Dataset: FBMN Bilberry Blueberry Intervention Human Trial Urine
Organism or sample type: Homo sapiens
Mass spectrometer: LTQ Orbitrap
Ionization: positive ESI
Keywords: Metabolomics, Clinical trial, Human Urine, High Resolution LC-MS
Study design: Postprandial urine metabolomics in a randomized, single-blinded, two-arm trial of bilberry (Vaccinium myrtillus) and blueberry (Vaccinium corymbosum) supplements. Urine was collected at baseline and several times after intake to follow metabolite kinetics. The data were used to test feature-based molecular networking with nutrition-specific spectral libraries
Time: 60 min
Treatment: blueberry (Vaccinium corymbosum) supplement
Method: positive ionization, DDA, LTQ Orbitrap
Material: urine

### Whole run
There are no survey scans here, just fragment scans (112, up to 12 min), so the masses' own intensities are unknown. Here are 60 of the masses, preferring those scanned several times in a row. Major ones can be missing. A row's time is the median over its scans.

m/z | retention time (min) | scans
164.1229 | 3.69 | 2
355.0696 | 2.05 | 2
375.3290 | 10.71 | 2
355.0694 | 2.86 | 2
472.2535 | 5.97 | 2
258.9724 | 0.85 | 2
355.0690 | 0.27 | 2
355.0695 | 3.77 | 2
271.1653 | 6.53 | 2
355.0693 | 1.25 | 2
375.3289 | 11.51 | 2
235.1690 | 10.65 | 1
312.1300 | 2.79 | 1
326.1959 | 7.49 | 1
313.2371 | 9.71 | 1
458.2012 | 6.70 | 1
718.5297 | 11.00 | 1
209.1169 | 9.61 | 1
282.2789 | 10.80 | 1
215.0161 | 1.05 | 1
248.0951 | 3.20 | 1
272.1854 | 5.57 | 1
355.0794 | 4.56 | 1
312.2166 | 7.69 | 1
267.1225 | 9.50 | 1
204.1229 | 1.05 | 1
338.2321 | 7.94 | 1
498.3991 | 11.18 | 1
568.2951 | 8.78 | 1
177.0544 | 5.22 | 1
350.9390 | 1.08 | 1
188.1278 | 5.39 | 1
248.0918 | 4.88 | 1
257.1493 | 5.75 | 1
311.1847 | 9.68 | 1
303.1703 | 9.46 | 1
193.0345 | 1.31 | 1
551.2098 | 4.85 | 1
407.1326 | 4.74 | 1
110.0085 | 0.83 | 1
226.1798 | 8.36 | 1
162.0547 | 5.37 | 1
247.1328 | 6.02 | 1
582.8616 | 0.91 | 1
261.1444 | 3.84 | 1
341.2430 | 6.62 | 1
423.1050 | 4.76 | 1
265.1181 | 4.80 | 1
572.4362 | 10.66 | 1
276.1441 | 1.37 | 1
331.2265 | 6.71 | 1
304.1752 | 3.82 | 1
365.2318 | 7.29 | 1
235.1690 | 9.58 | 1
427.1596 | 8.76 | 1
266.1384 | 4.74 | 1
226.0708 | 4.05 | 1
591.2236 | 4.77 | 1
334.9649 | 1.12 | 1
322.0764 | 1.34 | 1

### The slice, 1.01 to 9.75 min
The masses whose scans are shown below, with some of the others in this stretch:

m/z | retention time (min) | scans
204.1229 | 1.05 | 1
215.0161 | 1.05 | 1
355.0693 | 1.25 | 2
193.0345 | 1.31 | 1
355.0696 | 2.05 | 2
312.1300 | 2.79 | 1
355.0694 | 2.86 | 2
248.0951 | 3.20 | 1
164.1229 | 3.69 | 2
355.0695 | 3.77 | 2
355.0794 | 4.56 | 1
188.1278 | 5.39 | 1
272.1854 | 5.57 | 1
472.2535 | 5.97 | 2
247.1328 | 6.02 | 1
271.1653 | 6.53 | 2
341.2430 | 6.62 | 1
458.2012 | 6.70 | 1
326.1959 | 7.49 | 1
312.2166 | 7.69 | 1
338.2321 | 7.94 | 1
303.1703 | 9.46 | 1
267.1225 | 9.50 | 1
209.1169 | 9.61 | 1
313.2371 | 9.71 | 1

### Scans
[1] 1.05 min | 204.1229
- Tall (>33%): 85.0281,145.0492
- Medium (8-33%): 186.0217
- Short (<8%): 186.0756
Best ion formula, uncertain: C9H18NO4+. This spectrum alone may not be enough to confirm it.
Peak assignments:
- 145.0492: C6H9O4+ (C3H9N lost)
- 85.0281: C4H5O2+

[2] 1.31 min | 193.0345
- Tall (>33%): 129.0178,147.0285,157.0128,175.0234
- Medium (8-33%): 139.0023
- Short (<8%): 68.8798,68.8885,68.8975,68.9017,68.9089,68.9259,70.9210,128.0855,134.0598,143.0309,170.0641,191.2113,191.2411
[M+H]+ of C6H8O7; best candidate, uncertain: Citric acid, O=C(O)CC(O)(CC(=O)O)C(=O)O.
Peak assignments:
- 175.0234: C6H7O6+ (H2O lost)
- 157.0128: C6H5O5+ (2 H2O lost)
- 147.0285: C5H7O5+ (CH2O2 lost)
- 129.0178: C5H5O4+ (CH2O2 + H2O lost)
Candidates for C6H8O7 [M+H]+, with the chance of each:
- Citric acid, O=C(O)CC(O)(CC(=O)O)C(=O)O: 0.58
- Isocitric acid, O=C(O)CC(C(=O)O)C(O)C(=O)O: 0.05
- 2-(dioxiran-3-ylmethyl)-2-hydroxybutanedioic acid, O=C(O)CC(O)(CC1OO1)C(=O)O: 0.04
- 3,5,6-trihydroxy-4-oxooxane-2-carboxylic acid, O=C1C(O)C(O)OC(C(=O)O)C1O: 0.03
- 1-hydroxypropane-1,1,3-tricarboxylic acid, O=C(O)CCC(O)(C(=O)O)C(=O)O: 0.03
- other: 0.27

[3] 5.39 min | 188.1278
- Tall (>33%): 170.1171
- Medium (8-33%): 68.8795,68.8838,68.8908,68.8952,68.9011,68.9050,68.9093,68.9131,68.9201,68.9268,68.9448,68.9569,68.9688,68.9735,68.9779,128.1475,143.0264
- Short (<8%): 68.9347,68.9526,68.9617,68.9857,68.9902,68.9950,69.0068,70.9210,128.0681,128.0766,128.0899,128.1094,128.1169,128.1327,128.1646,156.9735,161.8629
The ion is C9H18NO3+. Much of the strong signal is not assigned to this ion.

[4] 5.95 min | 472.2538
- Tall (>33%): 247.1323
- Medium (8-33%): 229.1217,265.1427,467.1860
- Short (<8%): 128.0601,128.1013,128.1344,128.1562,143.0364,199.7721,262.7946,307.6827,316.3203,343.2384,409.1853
Likely formula C23H34O9 ([M+NH4]+, ion C23H38NO9+).
Peak assignments:
- 409.1853: C21H29O8+
- 265.1427: C15H21O4+
- 247.1323: C15H19O3+
- 229.1217: C15H17O2+

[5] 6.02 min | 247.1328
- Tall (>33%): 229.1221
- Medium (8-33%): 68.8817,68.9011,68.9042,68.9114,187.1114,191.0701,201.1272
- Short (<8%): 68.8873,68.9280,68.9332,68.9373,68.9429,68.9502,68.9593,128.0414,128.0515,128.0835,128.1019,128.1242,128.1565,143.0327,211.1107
The ion is C15H19O3+.
Peak assignments:
- 229.1221: C15H17O2+ (H2O lost)
- 211.1107: C15H15O+ (2 H2O lost)
- 201.1272: C14H17O+ (CH2O2 lost)
- 191.0701: C11H11O3+ (C4H8 lost)
- 187.1114: C13H15O+ (C2H4O2 lost)

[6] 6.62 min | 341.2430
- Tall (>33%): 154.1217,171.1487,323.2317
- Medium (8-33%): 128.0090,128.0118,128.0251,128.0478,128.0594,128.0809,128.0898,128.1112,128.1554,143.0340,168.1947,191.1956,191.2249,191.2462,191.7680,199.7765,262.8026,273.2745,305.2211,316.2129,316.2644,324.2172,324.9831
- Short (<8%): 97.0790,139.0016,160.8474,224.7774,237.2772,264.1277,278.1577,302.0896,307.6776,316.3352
The ion is C18H33N2O4+.
Peak assignments:
- 324.2172: C18H30NO4+ (NH3 lost)
- 323.2317: C18H31N2O3+ (H2O lost)
- 305.2211: C18H29N2O2+ (2 H2O lost)
- 171.1487: C9H19N2O+
- 154.1217: C9H16NO+

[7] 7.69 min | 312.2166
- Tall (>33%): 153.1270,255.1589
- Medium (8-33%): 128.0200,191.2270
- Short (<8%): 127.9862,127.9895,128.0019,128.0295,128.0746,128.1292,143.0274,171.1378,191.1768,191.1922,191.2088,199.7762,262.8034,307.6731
The ion is C17H30NO4+.
Peak assignments:
- 255.1589: C14H23O4+ (C3H7N lost)
- 171.1378: C10H19O2+
- 153.1270: C10H17O+

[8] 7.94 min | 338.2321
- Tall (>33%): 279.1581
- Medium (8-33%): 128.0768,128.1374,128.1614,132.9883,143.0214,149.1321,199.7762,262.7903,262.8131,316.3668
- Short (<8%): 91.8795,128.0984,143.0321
The ion is C19H32NO4+.
Peak assignments:
- 279.1581: C16H23O4+ (C3H9N lost)
- 149.1321: C11H17+

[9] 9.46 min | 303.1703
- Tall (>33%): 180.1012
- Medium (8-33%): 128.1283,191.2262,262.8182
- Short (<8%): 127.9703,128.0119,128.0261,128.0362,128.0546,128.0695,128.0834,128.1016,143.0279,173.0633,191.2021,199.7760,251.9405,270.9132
Best ion formula, uncertain: C17H23N2O3+.
Peak assignments:
- 180.1012: C10H14NO2+

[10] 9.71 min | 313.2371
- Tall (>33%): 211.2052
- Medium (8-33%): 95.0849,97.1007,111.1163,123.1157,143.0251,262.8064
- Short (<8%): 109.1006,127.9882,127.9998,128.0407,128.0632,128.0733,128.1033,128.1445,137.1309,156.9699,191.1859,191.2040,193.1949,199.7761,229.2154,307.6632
The ion is C18H33O4+.
Peak assignments:
- 229.2154: C14H29O2+ (C4H4O2 lost)
- 211.2052: C14H27O+
- 193.1949: C14H25+
- 123.1157: C9H15+
- 111.1163: C8H15+
- 109.1006: C8H13+
- 97.1007: C7H13+
- 95.0849: C7H11+

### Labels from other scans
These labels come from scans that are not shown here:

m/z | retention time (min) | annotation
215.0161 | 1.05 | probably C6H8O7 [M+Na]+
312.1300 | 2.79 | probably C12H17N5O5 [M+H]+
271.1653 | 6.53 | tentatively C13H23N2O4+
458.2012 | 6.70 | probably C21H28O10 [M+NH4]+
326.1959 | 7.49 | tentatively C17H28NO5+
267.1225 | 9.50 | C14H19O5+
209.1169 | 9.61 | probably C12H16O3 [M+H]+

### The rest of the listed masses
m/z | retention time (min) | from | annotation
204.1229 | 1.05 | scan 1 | tentatively C9H18NO4+
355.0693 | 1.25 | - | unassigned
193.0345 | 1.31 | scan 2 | tentatively Citric acid, C6H8O7 [M+H]+
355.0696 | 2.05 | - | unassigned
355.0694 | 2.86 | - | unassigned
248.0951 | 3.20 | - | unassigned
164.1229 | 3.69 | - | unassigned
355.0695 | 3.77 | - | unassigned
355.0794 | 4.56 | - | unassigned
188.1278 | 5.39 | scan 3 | probably C9H18NO3+ (the spectrum may be mixed)
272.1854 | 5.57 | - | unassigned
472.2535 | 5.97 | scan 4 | probably C23H34O9 [M+NH4]+
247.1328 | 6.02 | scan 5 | C15H19O3+
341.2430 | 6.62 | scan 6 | C18H33N2O4+
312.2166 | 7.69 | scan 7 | C17H30NO4+
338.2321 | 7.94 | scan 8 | C19H32NO4+
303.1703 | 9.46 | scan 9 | tentatively C17H23N2O3+
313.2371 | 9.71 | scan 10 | C18H33O4+